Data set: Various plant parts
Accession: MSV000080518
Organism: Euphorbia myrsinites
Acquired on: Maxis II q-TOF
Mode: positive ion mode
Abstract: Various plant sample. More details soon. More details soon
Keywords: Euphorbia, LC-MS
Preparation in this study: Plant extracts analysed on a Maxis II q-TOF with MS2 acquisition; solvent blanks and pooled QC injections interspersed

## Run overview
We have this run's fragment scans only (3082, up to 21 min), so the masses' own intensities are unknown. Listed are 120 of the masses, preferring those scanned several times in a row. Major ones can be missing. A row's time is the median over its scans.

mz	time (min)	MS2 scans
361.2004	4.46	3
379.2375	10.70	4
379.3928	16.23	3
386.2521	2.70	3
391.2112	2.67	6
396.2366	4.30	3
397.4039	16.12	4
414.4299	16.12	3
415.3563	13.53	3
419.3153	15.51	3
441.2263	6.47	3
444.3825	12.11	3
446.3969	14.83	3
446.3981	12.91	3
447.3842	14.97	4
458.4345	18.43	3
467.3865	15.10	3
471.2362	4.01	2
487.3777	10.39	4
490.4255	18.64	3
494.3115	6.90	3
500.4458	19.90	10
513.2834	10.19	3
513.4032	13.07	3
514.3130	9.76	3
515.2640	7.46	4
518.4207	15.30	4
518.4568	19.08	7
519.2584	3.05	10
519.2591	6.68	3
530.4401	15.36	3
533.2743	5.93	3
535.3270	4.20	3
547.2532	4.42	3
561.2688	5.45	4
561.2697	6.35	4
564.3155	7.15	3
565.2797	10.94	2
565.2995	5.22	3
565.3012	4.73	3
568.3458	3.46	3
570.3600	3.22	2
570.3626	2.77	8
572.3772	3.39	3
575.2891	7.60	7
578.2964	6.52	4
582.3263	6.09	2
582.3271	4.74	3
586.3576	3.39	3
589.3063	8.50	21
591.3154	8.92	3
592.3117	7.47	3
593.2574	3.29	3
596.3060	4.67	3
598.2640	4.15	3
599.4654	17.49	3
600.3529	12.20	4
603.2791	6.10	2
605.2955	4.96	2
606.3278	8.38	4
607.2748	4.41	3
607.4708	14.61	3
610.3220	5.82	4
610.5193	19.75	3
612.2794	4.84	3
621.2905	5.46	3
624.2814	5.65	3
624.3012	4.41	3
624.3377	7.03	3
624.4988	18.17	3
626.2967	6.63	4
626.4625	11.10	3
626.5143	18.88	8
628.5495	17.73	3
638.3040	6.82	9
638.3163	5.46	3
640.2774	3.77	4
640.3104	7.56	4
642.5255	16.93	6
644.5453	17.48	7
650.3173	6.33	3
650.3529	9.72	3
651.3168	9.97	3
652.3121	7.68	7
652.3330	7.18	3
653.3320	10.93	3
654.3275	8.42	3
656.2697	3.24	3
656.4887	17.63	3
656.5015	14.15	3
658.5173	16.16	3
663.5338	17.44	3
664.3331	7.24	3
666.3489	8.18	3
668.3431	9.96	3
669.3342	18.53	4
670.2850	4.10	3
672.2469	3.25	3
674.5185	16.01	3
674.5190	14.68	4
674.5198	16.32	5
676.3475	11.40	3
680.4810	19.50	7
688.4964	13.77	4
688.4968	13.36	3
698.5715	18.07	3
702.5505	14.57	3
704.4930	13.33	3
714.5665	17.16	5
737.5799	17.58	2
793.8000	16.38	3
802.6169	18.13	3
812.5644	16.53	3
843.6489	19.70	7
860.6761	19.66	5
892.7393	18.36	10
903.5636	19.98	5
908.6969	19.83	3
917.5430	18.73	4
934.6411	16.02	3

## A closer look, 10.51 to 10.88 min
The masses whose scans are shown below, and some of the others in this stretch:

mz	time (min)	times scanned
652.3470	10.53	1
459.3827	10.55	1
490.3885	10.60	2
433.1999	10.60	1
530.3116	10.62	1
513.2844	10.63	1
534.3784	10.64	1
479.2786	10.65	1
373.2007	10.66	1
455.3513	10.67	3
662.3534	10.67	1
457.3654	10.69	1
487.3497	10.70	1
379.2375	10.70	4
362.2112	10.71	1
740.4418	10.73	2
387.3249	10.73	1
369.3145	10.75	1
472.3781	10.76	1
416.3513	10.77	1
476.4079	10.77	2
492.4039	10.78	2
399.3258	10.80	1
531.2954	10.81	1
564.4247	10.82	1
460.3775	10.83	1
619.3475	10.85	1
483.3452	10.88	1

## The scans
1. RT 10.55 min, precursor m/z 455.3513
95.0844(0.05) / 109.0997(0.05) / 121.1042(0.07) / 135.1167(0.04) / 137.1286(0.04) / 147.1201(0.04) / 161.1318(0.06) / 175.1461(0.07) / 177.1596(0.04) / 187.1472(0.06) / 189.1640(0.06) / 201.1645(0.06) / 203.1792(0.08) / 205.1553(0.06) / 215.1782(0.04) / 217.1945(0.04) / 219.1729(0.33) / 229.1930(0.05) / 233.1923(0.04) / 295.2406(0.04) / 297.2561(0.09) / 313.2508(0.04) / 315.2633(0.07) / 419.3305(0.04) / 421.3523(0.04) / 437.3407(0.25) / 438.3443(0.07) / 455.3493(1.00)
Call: Ion formula C30H47O3+; adduct and structure open.
Possible structures for C30H46O3 [M+H]+ (probability): Elemonic acid, CC(C)=CCCC(C(=O)O)C1CCC2(C)C3=C(CCC12C)C1(C)CCC(=O)C(C)(C)C1CC3: 0.15; Abruslactone A, CC12CC(OC1=O)C1(C)CCC3(C)C(=CCC4C5(C)CCC(O)C(C)(C)C5CCC43C)C1C2: 0.06; none of these: 0.79
Assigned peaks: 455.3493 C30H47O3+ precursor; 437.3407 C30H45O2+ (loss of H2O); 419.3305 C30H43O+ (loss of 2 H2O); 313.2508 C22H33O+; 297.2561 C22H33+; 295.2406 C22H31+; 229.1930 C17H25+; 219.1729 C15H23O+; 217.1945 C16H25+; 215.1782 C16H23+; 203.1792 C15H23+; 189.1640 C14H21+; 187.1472 C14H19+; 135.1167 C10H15+; 95.0844 C7H11+

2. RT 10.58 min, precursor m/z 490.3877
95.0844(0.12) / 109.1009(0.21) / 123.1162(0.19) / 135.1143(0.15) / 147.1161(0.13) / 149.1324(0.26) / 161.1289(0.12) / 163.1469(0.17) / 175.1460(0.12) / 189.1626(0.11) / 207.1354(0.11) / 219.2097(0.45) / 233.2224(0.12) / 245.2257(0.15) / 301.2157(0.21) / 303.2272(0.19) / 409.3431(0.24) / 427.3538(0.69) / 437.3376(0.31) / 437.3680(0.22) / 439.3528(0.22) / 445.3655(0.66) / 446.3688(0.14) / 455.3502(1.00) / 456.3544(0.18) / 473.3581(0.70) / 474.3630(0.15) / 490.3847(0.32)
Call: Ion formula C30H52NO4+; adduct and structure open.
Assigned peaks: 490.3847 C30H52NO4+ precursor; 473.3581 C30H49O4+ (loss of NH3); 455.3502 C30H47O3+ (loss of H2O + NH3); 445.3655 C29H49O3+ (loss of CH3NO); 437.3376 C30H45O2+ (loss of 2 H2O + NH3); 427.3538 C29H47O2+ (loss of CH5NO2); 409.3431 C29H45O+; 301.2157 C20H29O2+; 245.2257 C18H29+; 219.2097 C16H27+; 189.1626 C14H21+; 163.1469 C12H19+; 147.1161 C11H15+; 123.1162 C9H15+; 109.1009 C8H13+; 95.0844 C7H11+

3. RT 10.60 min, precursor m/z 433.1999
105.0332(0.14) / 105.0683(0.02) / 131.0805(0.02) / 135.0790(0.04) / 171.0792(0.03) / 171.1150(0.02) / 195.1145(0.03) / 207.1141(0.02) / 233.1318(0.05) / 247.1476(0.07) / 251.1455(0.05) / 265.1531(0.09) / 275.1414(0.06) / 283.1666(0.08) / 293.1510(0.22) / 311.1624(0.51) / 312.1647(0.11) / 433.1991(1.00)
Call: Ion formula C27H29O5+; adduct and structure open.
Assigned peaks: 433.1991 C27H29O5+ precursor; 311.1624 C20H23O3+; 293.1510 C20H21O2+; 283.1666 C19H23O2+; 275.1414 C20H19O+; 247.1476 C19H19+; 233.1318 C18H17+; 171.1150 C13H15+; 171.0792 C12H11O+; 135.0790 C9H11O+; 105.0332 C7H5O+

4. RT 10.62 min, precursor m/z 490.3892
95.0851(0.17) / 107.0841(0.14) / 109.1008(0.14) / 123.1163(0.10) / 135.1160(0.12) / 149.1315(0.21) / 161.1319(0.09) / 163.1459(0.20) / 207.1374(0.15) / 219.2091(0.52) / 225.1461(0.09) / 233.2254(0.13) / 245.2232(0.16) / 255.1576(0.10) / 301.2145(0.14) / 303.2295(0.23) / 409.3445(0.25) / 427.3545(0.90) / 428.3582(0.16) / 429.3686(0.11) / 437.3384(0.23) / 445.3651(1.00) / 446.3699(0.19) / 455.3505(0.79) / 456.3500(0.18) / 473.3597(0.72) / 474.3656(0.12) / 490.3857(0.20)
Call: Ion formula C30H52NO4+; adduct and structure open.
Assigned peaks: 490.3857 C30H52NO4+ precursor; 473.3597 C30H49O4+ (loss of NH3); 455.3505 C30H47O3+ (loss of H2O + NH3); 445.3651 C29H49O3+ (loss of CH3NO); 437.3384 C30H45O2+ (loss of 2 H2O + NH3); 429.3686 C29H49O2+ (loss of CH3NO2); 427.3545 C29H47O2+ (loss of CH5NO2); 409.3445 C29H45O+; 303.2295 C20H31O2+; 301.2145 C20H29O2+; 255.1576 C14H23O4+; 233.2254 C17H29+; 225.1461 C13H21O3+; 219.2091 C16H27+; 207.1374 C13H19O2+; 135.1160 C10H15+; 123.1163 C9H15+; 109.1008 C8H13+; 107.0841 C8H11+; 95.0851 C7H11+

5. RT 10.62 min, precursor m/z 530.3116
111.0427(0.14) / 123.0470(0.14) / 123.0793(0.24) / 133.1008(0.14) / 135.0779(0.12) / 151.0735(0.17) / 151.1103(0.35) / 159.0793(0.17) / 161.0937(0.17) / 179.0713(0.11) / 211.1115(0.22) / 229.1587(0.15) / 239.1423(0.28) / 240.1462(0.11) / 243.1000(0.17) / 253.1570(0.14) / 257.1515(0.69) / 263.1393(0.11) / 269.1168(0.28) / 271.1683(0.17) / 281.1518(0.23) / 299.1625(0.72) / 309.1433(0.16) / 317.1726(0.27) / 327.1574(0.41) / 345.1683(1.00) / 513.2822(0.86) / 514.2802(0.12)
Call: Likely formula C30H40O7 ([M+NH4]+, ion C30H44NO7+).
Assigned peaks: 514.2802 C29H40NO7+ (loss of CH4); 513.2822 C30H41O7+ (loss of NH3); 345.1683 C20H25O5+; 327.1574 C20H23O4+; 317.1726 C19H25O4+; 299.1625 C19H23O3+; 281.1518 C19H21O2+; 271.1683 C18H23O2+; 269.1168 C17H17O3+; 257.1515 C17H21O2+; 253.1570 C18H21O+; 243.1000 C15H15O3+; 239.1423 C17H19O+; 229.1587 C16H21O+; 211.1115 C15H15O+; 179.0713 C13H9N+•; 159.0793 C11H11O+; 151.1103 C10H15O+; 123.0793 C8H11O+; 111.0427 C6H7O2+

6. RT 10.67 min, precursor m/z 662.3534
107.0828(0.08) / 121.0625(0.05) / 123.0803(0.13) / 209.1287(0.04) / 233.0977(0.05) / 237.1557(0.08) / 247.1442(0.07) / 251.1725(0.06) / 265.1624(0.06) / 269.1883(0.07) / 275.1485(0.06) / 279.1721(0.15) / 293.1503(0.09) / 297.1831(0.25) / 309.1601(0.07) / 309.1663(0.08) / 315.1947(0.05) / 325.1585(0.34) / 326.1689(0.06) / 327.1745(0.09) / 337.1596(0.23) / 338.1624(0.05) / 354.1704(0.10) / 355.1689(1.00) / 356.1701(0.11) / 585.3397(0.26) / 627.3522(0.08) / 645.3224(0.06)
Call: Best ion formula, uncertain: C36H48N5O7+.
Assigned peaks: 645.3224 C36H45N4O7+ (loss of NH3); 585.3397 C35H45N4O4+ (loss of CH3NO3); 355.1689 C25H23O2+; 327.1745 C24H23O+; 326.1689 C15H24N3O5+; 325.1585 C24H21O+; 315.1947 C20H27O3+; 309.1601 C19H21N2O2+; 297.1831 C20H25O2+; 279.1721 C20H23O+; 269.1883 C19H25O+; 265.1624 C12H25O6+; 247.1442 C14H19N2O2+; 209.1287 C11H17N2O2+; 123.0803 C8H11O+

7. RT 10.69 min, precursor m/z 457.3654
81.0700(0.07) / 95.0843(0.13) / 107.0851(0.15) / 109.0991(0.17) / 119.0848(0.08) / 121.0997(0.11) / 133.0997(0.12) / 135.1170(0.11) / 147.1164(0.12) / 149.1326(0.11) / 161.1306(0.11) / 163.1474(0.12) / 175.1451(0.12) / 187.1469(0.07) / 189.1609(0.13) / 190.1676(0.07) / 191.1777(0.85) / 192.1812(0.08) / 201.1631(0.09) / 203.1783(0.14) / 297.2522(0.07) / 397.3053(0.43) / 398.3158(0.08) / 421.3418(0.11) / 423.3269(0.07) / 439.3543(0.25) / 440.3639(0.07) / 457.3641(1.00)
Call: Ion formula C30H49O3+; adduct and structure open.
Assigned peaks: 457.3641 C30H49O3+ precursor; 439.3543 C30H47O2+ (loss of H2O); 203.1783 C15H23+; 201.1631 C15H21+; 191.1777 C14H23+; 187.1469 C14H19+; 163.1474 C12H19+; 147.1164 C11H15+; 135.1170 C10H15+; 119.0848 C9H11+; 107.0851 C8H11+; 95.0843 C7H11+; 81.0700 C6H9+

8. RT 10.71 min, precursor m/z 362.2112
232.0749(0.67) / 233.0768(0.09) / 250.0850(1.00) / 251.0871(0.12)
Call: Neutral formula C24H27NO2 ([M+H]+); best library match Octocrylene, SMILES CCCCC(CC)COC(=O)C(C#N)=C(c1ccccc1)c1ccccc1.
Assigned peaks: 250.0850 C16H12NO2+; 232.0749 C16H10NO+

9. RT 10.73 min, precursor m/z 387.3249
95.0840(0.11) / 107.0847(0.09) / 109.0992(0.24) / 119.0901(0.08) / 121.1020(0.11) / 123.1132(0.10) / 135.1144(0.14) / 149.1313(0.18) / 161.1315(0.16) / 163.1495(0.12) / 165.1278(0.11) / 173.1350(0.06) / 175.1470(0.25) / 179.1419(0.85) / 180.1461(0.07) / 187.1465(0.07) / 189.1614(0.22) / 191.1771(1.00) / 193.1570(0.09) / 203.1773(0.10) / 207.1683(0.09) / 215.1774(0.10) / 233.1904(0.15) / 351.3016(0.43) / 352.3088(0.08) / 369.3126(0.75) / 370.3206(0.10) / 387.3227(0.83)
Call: Likely formula C26H42O2 ([M+H]+, ion C26H43O2+).
Assigned peaks: 387.3227 C26H43O2+ precursor; 369.3126 C26H41O+ (loss of H2O); 351.3016 C26H39+ (loss of 2 H2O); 215.1774 C16H23+; 203.1773 C15H23+; 193.1570 C13H21O+; 187.1465 C14H19+; 179.1419 C12H19O+; 175.1470 C13H19+; 107.0847 C8H11+

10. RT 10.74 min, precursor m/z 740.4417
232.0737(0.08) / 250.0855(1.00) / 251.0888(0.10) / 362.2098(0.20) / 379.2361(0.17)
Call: Comes out with scan 8, and together they fit one molecule, C24H27NO2, as [M+H]+ there and [2M+NH4]+ here. [2M+NH4]+ of C24H27NO2, probably Octocrylene, CCCCC(CC)COC(=O)C(C#N)=C(c1ccccc1)c1ccccc1. Another ion of the same compound would help confirm this.
Assigned peaks: 379.2361 C24H31N2O2+; 362.2098 C24H28NO2+; 250.0855 C16H12NO2+; 232.0737 C16H10NO+

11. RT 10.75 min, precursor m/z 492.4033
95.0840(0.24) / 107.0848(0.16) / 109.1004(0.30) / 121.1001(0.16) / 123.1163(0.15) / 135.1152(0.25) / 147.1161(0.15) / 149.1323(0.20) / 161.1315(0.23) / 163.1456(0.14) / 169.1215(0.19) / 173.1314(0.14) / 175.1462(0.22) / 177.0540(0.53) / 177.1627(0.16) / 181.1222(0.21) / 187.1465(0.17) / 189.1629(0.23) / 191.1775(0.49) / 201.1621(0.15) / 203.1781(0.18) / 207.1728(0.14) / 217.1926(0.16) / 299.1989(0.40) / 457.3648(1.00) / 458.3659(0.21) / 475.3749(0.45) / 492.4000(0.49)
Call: Likely formula C30H50O4 ([M+NH4]+, ion C30H54NO4+).
Assigned peaks: 492.4000 C30H54NO4+ precursor; 475.3749 C30H51O4+ (loss of NH3); 457.3648 C30H49O3+ (loss of H2O + NH3); 207.1728 C14H23O+; 203.1781 C15H23+; 201.1621 C15H21+; 191.1775 C14H23+; 189.1629 C14H21+; 187.1465 C14H19+; 181.1222 C11H17O2+; 177.1627 C13H21+; 177.0540 C10H9O3+; 173.1314 C13H17+; 169.1215 C10H17O2+; 147.1161 C11H15+; 135.1152 C10H15+; 123.1163 C9H15+; 109.1004 C8H13+; 107.0848 C8H11+

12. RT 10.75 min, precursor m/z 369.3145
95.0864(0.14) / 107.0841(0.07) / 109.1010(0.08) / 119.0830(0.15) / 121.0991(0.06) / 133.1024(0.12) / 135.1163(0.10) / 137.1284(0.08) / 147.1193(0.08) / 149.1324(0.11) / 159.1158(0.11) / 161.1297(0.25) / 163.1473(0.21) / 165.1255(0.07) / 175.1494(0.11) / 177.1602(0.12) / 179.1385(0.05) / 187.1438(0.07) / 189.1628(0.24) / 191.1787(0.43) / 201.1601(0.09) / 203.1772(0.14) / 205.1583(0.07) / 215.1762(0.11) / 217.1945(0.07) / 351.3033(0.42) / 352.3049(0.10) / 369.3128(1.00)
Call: Elutes with scan 9, and together they fit one molecule, C26H42O2, as [M+H]+ there and [M+H-H2O]+ here. So this ion is probably C26H41O+.
Assigned peaks: 369.3128 C26H41O+ precursor; 351.3033 C26H39+ (loss of H2O); 217.1945 C16H25+; 205.1583 C14H21O+; 203.1772 C15H23+; 191.1787 C14H23+; 189.1628 C14H21+; 163.1473 C12H19+; 159.1158 C12H15+; 135.1163 C10H15+; 109.1010 C8H13+; 107.0841 C8H11+

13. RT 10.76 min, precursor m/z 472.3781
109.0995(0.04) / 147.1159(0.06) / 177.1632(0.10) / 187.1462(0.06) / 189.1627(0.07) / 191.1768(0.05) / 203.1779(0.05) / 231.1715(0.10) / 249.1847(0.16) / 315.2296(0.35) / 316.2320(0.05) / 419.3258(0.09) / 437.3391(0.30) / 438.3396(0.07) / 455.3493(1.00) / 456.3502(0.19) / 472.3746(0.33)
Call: Ion formula C30H50NO3+; adduct and structure open.
Assigned peaks: 472.3746 C30H50NO3+ precursor; 455.3493 C30H47O3+ (loss of NH3); 437.3391 C30H45O2+ (loss of H2O + NH3); 315.2296 C21H31O2+; 249.1847 C16H25O2+; 203.1779 C15H23+; 189.1627 C14H21+; 187.1462 C14H19+; 177.1632 C13H21+; 147.1159 C11H15+

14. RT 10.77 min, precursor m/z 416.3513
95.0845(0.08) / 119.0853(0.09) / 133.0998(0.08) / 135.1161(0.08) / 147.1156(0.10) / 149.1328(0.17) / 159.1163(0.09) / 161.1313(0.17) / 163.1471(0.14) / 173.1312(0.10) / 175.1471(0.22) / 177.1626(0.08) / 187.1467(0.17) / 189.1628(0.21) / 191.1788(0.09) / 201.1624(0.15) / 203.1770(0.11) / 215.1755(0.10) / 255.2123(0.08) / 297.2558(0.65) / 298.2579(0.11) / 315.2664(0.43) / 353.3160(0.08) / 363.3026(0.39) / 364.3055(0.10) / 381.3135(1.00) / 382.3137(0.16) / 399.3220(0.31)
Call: Ion formula C27H46NO2+; adduct and structure open.
Assigned peaks: 399.3220 C27H43O2+ (loss of NH3); 381.3135 C27H41O+ (loss of H2O + NH3); 363.3026 C27H39+ (loss of 2 H2O + NH3); 315.2664 C22H35O+; 297.2558 C22H33+; 201.1624 C15H21+; 191.1788 C14H23+; 189.1628 C14H21+; 187.1467 C14H19+; 177.1626 C13H21+; 175.1471 C13H19+; 173.1312 C13H17+; 163.1471 C12H19+; 159.1163 C12H15+; 147.1156 C11H15+; 135.1161 C10H15+; 119.0853 C9H11+; 95.0845 C7H11+

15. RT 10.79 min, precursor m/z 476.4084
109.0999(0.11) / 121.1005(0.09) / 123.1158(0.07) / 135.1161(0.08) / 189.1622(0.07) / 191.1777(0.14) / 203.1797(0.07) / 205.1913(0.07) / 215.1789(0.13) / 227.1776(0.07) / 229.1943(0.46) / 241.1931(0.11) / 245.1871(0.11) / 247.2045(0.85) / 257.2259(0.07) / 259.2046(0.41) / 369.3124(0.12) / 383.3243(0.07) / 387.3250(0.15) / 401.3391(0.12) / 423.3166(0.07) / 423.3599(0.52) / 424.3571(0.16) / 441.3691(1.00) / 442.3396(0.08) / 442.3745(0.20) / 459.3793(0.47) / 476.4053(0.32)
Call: Ion formula C30H54NO3+; adduct and structure open.
Assigned peaks: 476.4053 C30H54NO3+ precursor; 459.3793 C30H51O3+ (loss of NH3); 441.3691 C30H49O2+ (loss of H2O + NH3); 424.3571 C29H46NO+; 423.3599 C30H47O+ (loss of 2 H2O + NH3); 401.3391 C27H45O2+ (loss of C3H9NO); 387.3250 C26H43O2+ (loss of C4H11NO); 259.2046 C18H27O+; 257.2259 C19H29+; 247.2045 C17H27O+; 241.1931 C18H25+; 229.1943 C17H25+; 227.1776 C17H23+; 215.1789 C16H23+; 203.1797 C15H23+; 191.1777 C14H23+; 189.1622 C14H21+; 135.1161 C10H15+; 123.1158 C9H15+; 109.0999 C8H13+

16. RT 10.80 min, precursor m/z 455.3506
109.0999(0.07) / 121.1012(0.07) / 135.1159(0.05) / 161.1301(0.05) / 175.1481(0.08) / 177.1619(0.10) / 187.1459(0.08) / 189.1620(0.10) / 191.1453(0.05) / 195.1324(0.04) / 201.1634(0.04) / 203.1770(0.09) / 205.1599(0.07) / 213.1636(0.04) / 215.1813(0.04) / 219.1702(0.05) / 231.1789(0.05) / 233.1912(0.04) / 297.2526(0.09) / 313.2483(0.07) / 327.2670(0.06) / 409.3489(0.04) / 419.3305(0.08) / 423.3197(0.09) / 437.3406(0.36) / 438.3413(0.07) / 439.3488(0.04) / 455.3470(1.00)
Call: Ion formula C30H47O3+; adduct and structure open.
Possible structures for C30H46O3 [M+H]+ (probability): Elemonic acid, CC(C)=CCCC(C(=O)O)C1CCC2(C)C3=C(CCC12C)C1(C)CCC(=O)C(C)(C)C1CC3: 0.18; none of these: 0.82
Assigned peaks: 455.3470 C30H47O3+ precursor; 437.3406 C30H45O2+ (loss of H2O); 419.3305 C30H43O+ (loss of 2 H2O); 327.2670 C23H35O+; 213.1636 C16H21+; 201.1634 C15H21+; 189.1620 C14H21+; 177.1619 C13H21+; 175.1481 C13H19+; 135.1159 C10H15+; 109.0999 C8H13+

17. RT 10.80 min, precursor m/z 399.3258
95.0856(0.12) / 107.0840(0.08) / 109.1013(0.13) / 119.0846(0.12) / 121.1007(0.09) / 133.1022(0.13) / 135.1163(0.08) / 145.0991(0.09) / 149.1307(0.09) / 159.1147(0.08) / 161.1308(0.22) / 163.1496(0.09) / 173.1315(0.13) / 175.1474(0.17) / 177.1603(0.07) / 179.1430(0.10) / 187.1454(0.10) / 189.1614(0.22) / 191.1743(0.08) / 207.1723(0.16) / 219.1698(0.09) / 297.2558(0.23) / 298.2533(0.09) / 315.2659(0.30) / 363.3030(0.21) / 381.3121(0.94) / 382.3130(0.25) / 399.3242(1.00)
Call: Ion formula C27H43O2+; adduct and structure open.
Assigned peaks: 399.3242 C27H43O2+ precursor; 381.3121 C27H41O+ (loss of H2O); 363.3030 C27H39+ (loss of 2 H2O); 315.2659 C22H35O+ (loss of C5H8O); 297.2558 C22H33+; 207.1723 C14H23O+; 179.1430 C12H19O+; 175.1474 C13H19+; 173.1315 C13H17+; 135.1163 C10H15+; 119.0846 C9H11+; 109.1013 C8H13+; 95.0856 C7H11+

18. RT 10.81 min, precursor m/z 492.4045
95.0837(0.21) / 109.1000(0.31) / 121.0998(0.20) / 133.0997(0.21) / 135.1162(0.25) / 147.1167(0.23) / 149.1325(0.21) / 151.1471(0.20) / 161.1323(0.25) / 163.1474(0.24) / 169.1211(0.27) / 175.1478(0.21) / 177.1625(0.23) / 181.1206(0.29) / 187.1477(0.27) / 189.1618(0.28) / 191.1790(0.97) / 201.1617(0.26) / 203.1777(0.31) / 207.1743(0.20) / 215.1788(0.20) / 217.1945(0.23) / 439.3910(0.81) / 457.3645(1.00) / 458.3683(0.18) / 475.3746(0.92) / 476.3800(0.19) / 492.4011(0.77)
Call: Ion formula C30H54NO4+; adduct and structure open.
Assigned peaks: 492.4011 C30H54NO4+ precursor; 475.3746 C30H51O4+ (loss of NH3); 457.3645 C30H49O3+ (loss of H2O + NH3); 217.1945 C16H25+; 215.1788 C16H23+; 207.1743 C14H23O+; 203.1777 C15H23+; 201.1617 C15H21+; 191.1790 C14H23+; 189.1618 C14H21+; 187.1477 C14H19+; 181.1206 C11H17O2+; 177.1625 C13H21+; 175.1478 C13H19+; 169.1211 C10H17O2+; 163.1474 C12H19+; 151.1471 C11H19+; 147.1167 C11H15+; 135.1162 C10H15+; 109.1000 C8H13+

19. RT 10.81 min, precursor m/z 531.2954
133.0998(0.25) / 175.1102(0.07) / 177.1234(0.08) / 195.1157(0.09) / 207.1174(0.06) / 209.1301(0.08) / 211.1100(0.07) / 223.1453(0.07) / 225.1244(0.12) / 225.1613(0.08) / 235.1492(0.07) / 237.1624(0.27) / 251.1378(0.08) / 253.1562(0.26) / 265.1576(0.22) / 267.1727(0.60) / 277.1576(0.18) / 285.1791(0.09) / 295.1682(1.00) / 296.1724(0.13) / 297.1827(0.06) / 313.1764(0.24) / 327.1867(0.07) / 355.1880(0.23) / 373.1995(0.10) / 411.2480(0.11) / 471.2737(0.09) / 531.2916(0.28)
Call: Best ion formula, uncertain: C30H43O8+.
Assigned peaks: 531.2916 C30H43O8+ precursor; 471.2737 C28H39O6+ (loss of C2H4O2); 373.1995 C22H29O5+; 355.1880 C22H27O4+; 297.1827 C20H25O2+; 295.1682 C20H23O2+; 277.1576 C20H21O+; 267.1727 C19H23O+; 265.1576 C19H21O+; 253.1562 C18H21O+; 237.1624 C18H21+; 211.1100 C15H15O+; 195.1157 C15H15+; 175.1102 C12H15O+

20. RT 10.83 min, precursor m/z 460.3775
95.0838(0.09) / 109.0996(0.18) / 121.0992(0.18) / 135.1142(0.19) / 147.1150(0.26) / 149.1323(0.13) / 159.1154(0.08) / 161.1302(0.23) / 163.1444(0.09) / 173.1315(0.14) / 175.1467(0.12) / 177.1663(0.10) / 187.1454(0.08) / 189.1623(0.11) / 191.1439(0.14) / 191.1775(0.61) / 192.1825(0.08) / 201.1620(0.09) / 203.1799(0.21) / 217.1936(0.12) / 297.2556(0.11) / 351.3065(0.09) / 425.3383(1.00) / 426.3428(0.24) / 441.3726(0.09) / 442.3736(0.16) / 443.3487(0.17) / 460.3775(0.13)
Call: Ion formula C29H50NO3+; adduct and structure open.
Assigned peaks: 460.3775 C29H50NO3+ precursor; 443.3487 C29H47O3+ (loss of NH3); 425.3383 C29H45O2+ (loss of H2O + NH3); 297.2556 C22H33+; 217.1936 C16H25+; 201.1620 C15H21+; 191.1775 C14H23+; 189.1623 C14H21+; 175.1467 C13H19+; 173.1315 C13H17+; 159.1154 C12H15+

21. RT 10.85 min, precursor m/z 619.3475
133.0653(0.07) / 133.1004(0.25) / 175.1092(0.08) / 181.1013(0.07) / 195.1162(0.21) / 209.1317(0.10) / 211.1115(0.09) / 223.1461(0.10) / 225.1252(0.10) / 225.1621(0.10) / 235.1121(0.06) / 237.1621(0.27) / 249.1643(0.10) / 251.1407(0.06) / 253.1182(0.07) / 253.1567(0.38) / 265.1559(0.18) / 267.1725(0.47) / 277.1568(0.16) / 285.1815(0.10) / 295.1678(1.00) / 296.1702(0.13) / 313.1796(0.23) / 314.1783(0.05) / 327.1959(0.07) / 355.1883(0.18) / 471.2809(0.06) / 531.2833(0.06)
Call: Best ion formula, uncertain: C34H51O10+.
Assigned peaks: 355.1883 C22H27O4+; 327.1959 C21H27O3+; 313.1796 C20H25O3+; 295.1678 C20H23O2+; 277.1568 C20H21O+; 267.1725 C19H23O+; 265.1559 C19H21O+; 253.1567 C18H21O+; 251.1407 C18H19O+; 237.1621 C18H21+; 225.1621 C17H21+; 225.1252 C16H17O+; 223.1461 C17H19+; 211.1115 C15H15O+; 209.1317 C16H17+; 195.1162 C15H15+; 181.1013 C14H13+

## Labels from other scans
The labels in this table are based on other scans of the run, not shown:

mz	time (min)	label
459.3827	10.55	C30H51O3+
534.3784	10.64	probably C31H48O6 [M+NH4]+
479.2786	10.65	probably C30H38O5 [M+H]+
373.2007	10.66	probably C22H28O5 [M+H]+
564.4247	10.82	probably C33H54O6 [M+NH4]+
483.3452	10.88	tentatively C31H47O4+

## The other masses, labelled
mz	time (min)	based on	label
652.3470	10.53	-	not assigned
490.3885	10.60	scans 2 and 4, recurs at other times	C30H52NO4+ (perhaps background, or a peak's tail)
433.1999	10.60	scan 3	C27H29O5+
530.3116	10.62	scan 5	probably C30H40O7 [M+NH4]+
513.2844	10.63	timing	probably [M+H]+ of the molecule that gives 530.3116 (C30H40O7)
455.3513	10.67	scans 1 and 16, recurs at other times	C30H47O3+ (perhaps background, or a peak's tail)
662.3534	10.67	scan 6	tentatively C36H48N5O7+
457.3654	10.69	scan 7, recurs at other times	C30H49O3+ (perhaps background, or a peak's tail)
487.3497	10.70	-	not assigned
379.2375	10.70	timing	probably [M+NH4]+ of the molecule that gives 362.2112 (putatively Octocrylene), usually a lab contaminant
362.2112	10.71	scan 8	putatively Octocrylene, C24H27NO2 [M+H]+, usually a lab contaminant
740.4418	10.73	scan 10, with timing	probably [2M+NH4]+ of the molecule that gives 362.2112 (putatively Octocrylene), usually a lab contaminant
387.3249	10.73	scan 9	probably C26H42O2 [M+H]+
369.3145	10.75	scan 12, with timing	probably [M+H-H2O]+ of the molecule that gives 387.3249 (C26H42O2)
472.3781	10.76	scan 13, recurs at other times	C30H50NO3+ (perhaps background, or a peak's tail)
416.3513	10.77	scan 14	C27H46NO2+
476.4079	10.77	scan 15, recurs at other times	C30H54NO3+ (perhaps background, or a peak's tail)
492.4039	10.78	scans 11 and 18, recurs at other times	probably C30H50O4 [M+NH4]+ (perhaps background, or a peak's tail)
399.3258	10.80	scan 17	C27H43O2+
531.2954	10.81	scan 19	tentatively C30H43O8+
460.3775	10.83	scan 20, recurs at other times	C29H50NO3+ (perhaps background, or a peak's tail)
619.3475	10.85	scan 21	tentatively C34H51O10+

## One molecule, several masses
- At 10.62 min, 2 masses probably come from one molecule, C30H40O7: 530.3116 [M+NH4]+ and 513.2844 [M+H]+.
- At 10.71 min, 3 masses probably come from one molecule, putatively Octocrylene (C24H27NO2), usually a lab contaminant: 362.2112 [M+H]+, 379.2375 [M+NH4]+ and 740.4418 [2M+NH4]+.
- At 10.73 min, 2 masses probably come from one molecule, C26H42O2: 387.3249 [M+H]+ and 369.3145 [M+H-H2O]+.